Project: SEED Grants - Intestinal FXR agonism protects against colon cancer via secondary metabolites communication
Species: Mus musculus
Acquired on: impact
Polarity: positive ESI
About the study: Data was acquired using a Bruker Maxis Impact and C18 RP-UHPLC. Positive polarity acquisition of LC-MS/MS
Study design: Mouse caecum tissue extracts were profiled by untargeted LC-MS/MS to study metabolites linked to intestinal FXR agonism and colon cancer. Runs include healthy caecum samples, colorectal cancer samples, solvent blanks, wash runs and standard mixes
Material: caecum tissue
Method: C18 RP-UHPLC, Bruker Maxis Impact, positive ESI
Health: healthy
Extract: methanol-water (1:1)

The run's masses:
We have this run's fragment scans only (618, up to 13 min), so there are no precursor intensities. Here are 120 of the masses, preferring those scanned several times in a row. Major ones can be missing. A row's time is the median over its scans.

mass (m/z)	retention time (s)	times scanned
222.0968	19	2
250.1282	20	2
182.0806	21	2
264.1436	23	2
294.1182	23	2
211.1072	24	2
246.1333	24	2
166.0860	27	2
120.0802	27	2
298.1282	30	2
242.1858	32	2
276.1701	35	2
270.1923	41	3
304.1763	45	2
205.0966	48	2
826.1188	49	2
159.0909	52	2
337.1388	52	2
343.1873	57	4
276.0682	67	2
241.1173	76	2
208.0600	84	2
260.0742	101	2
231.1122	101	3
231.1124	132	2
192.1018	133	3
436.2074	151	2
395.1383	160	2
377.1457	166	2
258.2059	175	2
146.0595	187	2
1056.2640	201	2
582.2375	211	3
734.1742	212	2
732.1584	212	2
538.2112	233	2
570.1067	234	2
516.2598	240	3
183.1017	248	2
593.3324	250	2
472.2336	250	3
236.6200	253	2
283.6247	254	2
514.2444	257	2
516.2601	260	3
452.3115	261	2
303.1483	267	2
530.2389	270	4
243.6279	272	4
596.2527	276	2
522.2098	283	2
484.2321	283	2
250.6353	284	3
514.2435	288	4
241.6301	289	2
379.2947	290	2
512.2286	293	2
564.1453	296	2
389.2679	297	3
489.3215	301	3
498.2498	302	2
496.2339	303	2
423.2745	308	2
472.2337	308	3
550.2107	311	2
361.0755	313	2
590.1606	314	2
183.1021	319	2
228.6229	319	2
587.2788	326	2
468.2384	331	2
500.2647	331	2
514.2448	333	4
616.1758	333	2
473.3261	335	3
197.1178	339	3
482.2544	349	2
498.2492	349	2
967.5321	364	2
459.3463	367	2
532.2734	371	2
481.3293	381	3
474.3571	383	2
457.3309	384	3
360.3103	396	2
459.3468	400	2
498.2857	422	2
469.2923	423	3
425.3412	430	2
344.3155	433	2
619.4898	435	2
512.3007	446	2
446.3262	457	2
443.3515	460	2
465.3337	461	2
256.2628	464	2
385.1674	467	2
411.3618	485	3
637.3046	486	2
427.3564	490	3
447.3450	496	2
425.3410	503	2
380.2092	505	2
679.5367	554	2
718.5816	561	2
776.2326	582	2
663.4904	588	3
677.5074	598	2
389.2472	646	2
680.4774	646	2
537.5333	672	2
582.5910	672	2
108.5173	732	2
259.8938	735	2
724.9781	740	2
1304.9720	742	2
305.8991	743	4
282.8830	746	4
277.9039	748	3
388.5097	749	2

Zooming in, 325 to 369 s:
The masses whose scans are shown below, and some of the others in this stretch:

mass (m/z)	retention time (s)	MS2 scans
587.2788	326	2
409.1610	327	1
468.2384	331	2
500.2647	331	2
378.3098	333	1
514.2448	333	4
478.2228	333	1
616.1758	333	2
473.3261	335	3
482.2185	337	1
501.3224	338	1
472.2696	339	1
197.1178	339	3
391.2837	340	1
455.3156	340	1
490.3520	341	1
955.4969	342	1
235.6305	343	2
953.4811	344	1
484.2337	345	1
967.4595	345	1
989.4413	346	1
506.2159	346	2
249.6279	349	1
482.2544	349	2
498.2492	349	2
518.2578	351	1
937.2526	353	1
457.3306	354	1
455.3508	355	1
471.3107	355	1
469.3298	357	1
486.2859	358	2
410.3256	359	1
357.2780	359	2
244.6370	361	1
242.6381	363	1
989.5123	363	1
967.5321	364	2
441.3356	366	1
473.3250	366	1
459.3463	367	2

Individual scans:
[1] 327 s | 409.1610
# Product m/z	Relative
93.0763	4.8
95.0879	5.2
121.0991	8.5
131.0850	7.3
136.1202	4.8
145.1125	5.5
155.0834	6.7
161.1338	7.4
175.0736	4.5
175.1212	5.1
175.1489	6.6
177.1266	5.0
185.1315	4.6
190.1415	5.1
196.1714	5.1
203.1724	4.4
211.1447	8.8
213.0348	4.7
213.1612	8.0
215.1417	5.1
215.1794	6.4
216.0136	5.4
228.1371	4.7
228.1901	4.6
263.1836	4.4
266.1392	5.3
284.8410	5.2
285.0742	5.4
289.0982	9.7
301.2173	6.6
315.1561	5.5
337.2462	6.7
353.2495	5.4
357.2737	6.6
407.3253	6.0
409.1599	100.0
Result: Best ion formula, uncertain: C22H26NaO6+.

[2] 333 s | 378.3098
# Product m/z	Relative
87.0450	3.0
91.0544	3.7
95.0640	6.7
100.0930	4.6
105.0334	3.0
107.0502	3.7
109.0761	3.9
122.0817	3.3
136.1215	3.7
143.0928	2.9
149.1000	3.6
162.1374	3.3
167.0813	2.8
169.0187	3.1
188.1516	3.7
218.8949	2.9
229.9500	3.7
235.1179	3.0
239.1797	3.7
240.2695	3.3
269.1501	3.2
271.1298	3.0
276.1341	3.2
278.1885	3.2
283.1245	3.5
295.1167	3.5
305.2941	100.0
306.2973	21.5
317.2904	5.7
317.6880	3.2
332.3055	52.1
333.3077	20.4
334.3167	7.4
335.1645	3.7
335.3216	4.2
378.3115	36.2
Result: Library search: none. Candidate ion formulas, none certain: C22H40N3O2+ 0.41.

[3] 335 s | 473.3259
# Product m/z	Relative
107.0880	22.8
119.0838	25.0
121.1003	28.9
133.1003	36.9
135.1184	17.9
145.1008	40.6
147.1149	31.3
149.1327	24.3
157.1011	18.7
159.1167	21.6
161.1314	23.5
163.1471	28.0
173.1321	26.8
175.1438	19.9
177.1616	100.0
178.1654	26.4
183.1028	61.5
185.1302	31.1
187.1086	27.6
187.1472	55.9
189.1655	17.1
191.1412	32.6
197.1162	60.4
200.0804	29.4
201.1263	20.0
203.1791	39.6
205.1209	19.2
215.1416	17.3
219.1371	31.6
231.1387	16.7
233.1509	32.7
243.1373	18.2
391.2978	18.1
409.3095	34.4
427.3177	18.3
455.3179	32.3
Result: Ion formula C29H45O5+; adduct and structure open. A better scan would help confirm this.

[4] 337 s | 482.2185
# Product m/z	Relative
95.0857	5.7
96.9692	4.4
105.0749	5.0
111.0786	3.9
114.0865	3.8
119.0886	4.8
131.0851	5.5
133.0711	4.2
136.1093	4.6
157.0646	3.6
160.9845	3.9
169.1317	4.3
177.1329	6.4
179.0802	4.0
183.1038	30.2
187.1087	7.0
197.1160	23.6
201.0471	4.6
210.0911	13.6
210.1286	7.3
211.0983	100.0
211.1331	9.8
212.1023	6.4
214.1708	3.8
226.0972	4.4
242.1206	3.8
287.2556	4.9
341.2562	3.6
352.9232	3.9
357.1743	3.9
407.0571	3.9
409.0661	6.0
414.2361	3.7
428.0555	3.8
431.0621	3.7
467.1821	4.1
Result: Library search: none. No confident formula. By mass alone: 131.0851 C10H11+, 95.0857 C7H11+.

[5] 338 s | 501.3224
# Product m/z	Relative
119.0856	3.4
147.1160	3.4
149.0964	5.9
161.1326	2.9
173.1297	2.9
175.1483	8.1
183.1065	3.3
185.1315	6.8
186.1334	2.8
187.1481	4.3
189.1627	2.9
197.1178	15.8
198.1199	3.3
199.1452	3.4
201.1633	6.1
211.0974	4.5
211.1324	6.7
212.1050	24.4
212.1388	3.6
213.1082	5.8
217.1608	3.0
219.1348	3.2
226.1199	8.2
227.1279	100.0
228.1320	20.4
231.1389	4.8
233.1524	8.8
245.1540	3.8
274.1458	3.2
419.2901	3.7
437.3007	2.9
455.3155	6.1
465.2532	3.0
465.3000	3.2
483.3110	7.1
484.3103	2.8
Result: C30H45O6+; most likely C30H44O6 as [M+H]+. No structure assigned.
Peak assignments:
483.3110: C30H43O5+ loss of H2O
455.3155: C29H43O4+ loss of CH2O2
233.1524: C15H21O2+
227.1279: C12H19O4+
211.1324: C12H19O3+
201.1633: C15H21+
187.1481: C14H19+
185.1315: C14H17+
175.1483: C13H19+
149.0964: C10H13O+

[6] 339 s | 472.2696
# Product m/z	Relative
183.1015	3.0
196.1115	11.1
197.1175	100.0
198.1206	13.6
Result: Best ion formula, uncertain: C27H38NO6+. A better scan would help confirm this.
Chance of each structure for C27H34O6 [M+NH4]+:
C=C1CCC2C(C)(CO)C(O)CCC2(C)C1CC=C1C(=O)OCC1OC(=O)c1ccccc1 (15%)
something else (85%)
Peak assignments:
197.1175: C11H17O3+
196.1115: C14H14N+

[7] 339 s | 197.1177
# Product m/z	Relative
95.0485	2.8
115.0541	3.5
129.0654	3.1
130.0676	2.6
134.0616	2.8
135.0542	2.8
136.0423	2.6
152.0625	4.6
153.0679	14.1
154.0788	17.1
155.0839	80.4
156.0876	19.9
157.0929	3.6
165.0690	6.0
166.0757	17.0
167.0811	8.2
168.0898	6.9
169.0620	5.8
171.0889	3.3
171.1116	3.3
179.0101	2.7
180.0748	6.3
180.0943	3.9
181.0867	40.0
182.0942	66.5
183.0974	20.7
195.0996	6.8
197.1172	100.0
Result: Best ion formula, uncertain: C11H17O3+. Possibly formed in the source.

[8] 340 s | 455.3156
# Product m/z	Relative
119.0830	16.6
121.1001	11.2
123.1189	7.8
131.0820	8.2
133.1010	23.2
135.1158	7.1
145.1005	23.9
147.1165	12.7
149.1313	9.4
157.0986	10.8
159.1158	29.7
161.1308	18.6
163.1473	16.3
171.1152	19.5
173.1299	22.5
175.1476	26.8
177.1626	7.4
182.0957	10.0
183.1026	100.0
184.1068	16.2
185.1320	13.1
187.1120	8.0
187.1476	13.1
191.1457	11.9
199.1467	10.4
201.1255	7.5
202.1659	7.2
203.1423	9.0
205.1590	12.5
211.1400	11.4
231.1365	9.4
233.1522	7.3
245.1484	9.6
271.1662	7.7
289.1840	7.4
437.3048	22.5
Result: Best ion formula, uncertain: C29H43O4+.
Peak assignments:
437.3048: C29H41O3+ loss of H2O
233.1522: C15H21O2+
231.1365: C15H19O2+
205.1590: C14H21O+
203.1423: C14H19O+
201.1255: C14H17O+
199.1467: C15H19+
187.1476: C14H19+
187.1120: C13H15O+
185.1320: C14H17+
177.1626: C13H21+
175.1476: C13H19+
171.1152: C13H15+
163.1473: C12H19+
159.1158: C12H15+
149.1313: C11H17+
147.1165: C11H15+
145.1005: C11H13+
135.1158: C10H15+
133.1010: C10H13+
121.1001: C9H13+

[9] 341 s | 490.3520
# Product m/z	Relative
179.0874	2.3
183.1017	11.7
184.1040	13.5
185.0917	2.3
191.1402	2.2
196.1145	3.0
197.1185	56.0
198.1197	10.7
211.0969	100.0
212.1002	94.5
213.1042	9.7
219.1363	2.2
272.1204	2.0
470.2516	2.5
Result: Best ion formula, uncertain: C29H48NO5+. A better scan would help confirm this.

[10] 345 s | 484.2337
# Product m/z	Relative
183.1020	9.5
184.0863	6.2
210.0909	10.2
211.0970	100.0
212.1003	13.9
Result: [M+H]+ of C28H29N5O3; a weak lead is CN(C(=O)Oc1cccc(-c2ccc(N3CCOCC3)cc2)c1)C1(c2ccnc(C#N)n2)CCCC1 or something close to it.
Peak assignments:
211.0970: C12H11N4+
210.0909: C14H12NO+
184.0863: C11H10N3+

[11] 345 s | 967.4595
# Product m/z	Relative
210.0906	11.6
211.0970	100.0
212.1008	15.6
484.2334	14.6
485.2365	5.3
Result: Appears at about the same time as scan 10, and together they fit one molecule, C28H29N5O3, as [M+H]+ there and [2M+H]+ here. So this ion is probably C56H59N10O6+.
Peak assignments:
484.2334: C28H30N5O3+
211.0970: C12H11N4+
210.0906: C14H12NO+

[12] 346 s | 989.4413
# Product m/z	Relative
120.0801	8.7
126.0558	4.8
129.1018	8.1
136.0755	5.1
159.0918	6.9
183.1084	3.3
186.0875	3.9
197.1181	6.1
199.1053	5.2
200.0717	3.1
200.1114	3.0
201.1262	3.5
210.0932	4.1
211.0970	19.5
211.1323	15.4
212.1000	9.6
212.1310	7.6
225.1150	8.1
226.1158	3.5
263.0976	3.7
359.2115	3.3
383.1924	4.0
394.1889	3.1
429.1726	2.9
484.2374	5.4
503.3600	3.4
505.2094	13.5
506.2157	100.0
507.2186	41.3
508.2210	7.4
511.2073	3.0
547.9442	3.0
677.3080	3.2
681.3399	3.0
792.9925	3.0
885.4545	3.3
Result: Appears at about the same time as scan 10, and the two masses fit one molecule, C28H29N5O3, as [M+H]+ there and [2M+Na]+ here. The ion is then C56H58N10NaO6+.
Peak assignments:
211.1323: C12H19O3+
211.0970: C12H11N4+
159.0918: C10H11N2+
136.0755: C8H10NO+
129.1018: C6H13N2O+
120.0801: C8H10N+

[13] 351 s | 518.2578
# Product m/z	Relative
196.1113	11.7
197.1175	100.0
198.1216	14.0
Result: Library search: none. Candidate ion formulas, none certain: C22H41NNaO11+ 0.14.

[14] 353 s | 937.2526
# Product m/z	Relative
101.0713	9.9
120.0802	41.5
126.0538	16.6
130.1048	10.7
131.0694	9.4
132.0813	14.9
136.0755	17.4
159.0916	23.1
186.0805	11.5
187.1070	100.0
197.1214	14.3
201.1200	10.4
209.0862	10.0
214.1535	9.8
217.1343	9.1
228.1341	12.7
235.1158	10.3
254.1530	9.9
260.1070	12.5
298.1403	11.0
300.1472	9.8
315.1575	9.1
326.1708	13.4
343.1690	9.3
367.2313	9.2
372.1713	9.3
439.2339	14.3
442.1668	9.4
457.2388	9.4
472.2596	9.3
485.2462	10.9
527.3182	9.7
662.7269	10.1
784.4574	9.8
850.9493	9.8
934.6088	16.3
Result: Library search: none. No confident formula. By mass alone: 136.0755 C8H10NO+, 120.0802 C8H10N+, 101.0713 C4H9N2O+. Commonly read as 136.0755 (tyrosine immonium), 120.0802 (phenylalanine immonium), though other structures fit.

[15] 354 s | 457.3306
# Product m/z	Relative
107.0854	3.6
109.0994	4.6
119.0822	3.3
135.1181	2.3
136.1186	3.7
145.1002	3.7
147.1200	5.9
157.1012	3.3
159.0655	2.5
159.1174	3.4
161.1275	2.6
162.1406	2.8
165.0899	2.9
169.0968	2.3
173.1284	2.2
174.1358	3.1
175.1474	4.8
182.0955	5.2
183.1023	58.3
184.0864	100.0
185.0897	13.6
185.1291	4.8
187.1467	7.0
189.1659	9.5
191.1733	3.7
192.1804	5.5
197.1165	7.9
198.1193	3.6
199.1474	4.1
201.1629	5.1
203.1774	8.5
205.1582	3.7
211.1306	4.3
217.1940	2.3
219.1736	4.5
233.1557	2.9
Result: Best ion formula, uncertain: C29H45O4+. Much of the strong signal is not assigned to this ion.

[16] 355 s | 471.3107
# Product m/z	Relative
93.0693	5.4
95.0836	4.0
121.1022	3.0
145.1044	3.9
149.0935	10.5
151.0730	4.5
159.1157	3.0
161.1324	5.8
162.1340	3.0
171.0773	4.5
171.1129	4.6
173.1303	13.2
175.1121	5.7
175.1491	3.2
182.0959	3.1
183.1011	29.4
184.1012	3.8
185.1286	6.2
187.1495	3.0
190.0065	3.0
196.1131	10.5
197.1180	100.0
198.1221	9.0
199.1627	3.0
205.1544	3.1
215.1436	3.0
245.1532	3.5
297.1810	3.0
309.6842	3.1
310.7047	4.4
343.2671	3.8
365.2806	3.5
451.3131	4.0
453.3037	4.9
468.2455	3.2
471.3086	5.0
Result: Best ion formula, uncertain: C29H43O5+. A better scan would help confirm this.

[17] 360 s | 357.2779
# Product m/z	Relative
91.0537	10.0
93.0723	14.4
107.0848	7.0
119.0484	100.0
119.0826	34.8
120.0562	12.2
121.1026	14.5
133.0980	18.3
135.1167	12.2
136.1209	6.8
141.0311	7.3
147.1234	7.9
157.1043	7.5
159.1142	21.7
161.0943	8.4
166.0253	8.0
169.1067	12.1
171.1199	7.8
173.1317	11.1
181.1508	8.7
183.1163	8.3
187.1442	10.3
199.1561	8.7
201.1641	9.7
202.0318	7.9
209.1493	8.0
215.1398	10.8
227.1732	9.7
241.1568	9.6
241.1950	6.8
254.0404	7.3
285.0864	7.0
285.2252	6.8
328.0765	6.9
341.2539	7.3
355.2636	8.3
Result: Best ion formula, uncertain: C24H37O2+. Possibly formed in the source.
Peak assignments:
241.1950: C18H25+
241.1568: C17H21O+
201.1641: C15H21+
183.1163: C14H15+
173.1317: C13H17+
135.1167: C10H15+
120.0562: C8H8O+•
119.0484: C8H7O+
107.0848: C8H11+
91.0537: C7H7+

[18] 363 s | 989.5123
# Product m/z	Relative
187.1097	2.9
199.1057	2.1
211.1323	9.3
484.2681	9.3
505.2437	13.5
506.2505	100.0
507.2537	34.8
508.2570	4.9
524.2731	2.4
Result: A weak lead: LPS 15:0, C21H42NO9P, [2M+Na]+. This ion alone may not settle the call.

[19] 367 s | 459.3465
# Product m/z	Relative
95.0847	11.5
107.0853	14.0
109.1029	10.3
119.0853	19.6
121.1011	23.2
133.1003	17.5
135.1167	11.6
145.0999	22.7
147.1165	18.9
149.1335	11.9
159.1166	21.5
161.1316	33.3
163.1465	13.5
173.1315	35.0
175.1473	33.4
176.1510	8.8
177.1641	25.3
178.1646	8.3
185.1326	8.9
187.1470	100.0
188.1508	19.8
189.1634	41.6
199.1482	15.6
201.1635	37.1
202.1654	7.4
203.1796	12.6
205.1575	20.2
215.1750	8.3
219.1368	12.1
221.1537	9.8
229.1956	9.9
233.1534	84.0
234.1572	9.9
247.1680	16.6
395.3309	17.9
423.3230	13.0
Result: C29H47O4+; most likely C29H46O4 as [M+H]+. No structure assigned. Class: Prenol lipids.
Peak assignments:
423.3230: C29H43O2+ loss of 2 H2O
395.3309: C28H43O+ loss of CH2O2 + H2O
247.1680: C16H23O2+
233.1534: C15H21O2+
221.1537: C14H21O2+
219.1368: C14H19O2+
205.1575: C14H21O+
203.1796: C15H23+
201.1635: C15H21+
199.1482: C15H19+
189.1634: C14H21+
187.1470: C14H19+
185.1326: C14H17+
177.1641: C13H21+
175.1473: C13H19+
173.1315: C13H17+
161.1316: C12H17+
159.1166: C12H15+
147.1165: C11H15+
145.0999: C11H13+
135.1167: C10H15+
133.1003: C10H13+
121.1011: C9H13+
119.0853: C9H11+
107.0853: C8H11+
95.0847: C7H11+

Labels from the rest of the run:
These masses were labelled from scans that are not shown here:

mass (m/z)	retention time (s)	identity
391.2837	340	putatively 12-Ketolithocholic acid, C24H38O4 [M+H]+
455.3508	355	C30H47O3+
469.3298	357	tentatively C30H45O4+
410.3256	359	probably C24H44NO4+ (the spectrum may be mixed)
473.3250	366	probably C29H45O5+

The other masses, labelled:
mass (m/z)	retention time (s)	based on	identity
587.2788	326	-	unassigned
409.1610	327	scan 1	tentatively C22H26NaO6+
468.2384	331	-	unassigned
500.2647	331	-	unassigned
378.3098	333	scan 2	unassigned
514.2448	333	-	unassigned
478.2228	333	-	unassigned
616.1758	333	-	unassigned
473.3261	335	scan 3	probably C29H45O5+
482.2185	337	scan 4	unassigned
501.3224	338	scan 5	probably C30H44O6 [M+H]+
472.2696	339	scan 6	tentatively C27H38NO6+
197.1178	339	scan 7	tentatively C11H17O3+
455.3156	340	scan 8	tentatively C29H43O4+
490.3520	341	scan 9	tentatively C29H48NO5+
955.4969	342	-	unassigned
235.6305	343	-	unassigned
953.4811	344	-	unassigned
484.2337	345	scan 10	tentatively CN(C(=O)Oc1cccc(-c2ccc(N3CCOCC3)cc2)c1)C1(c2ccnc(C#N)n2)CCCC1 or an isomer, C28H29N5O3 [M+H]+
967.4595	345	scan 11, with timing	probably [2M+H]+ of the molecule that gives 484.2337 (C28H29N5O3)
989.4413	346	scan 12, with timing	probably [2M+Na]+ of the molecule that gives 484.2337 (C28H29N5O3)
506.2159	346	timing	probably [M+Na]+ of the molecule that gives 484.2337 (C28H29N5O3)
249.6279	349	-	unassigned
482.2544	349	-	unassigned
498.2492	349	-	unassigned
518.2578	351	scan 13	unassigned
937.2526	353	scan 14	unassigned
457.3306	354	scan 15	tentatively C29H45O4+ (the spectrum may be mixed)
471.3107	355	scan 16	tentatively C29H43O5+
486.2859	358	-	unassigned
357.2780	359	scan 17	tentatively C24H37O2+
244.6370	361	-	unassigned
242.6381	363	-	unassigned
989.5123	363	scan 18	tentatively LPS 15:0, C21H42NO9P [2M+Na]+
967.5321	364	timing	probably [2M+H]+ of the molecule that gives 989.5123 (tentatively LPS 15:0)
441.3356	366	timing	probably [M+H-H2O]+ of the molecule that gives 459.3463 (C29H46O4)
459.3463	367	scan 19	probably C29H46O4 [M+H]+

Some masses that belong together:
- At 345 s, 4 masses probably come from one molecule, tentatively CN(C(=O)Oc1cccc(-c2ccc(N3CCOCC3)cc2)c1)C1(c2ccnc(C#N)n2)CCCC1 or an isomer (C28H29N5O3): 484.2337 [M+H]+, 506.2159 [M+Na]+, 967.4595 [2M+H]+ and 989.4413 [2M+Na]+.
- At 363 s, 2 masses probably come from one molecule, tentatively LPS 15:0 (C21H42NO9P): 989.5123 [2M+Na]+ and 967.5321 [2M+H]+.
- At 367 s, 2 masses probably come from one molecule, C29H46O4: 459.3463 [M+H]+ and 441.3356 [M+H-H2O]+.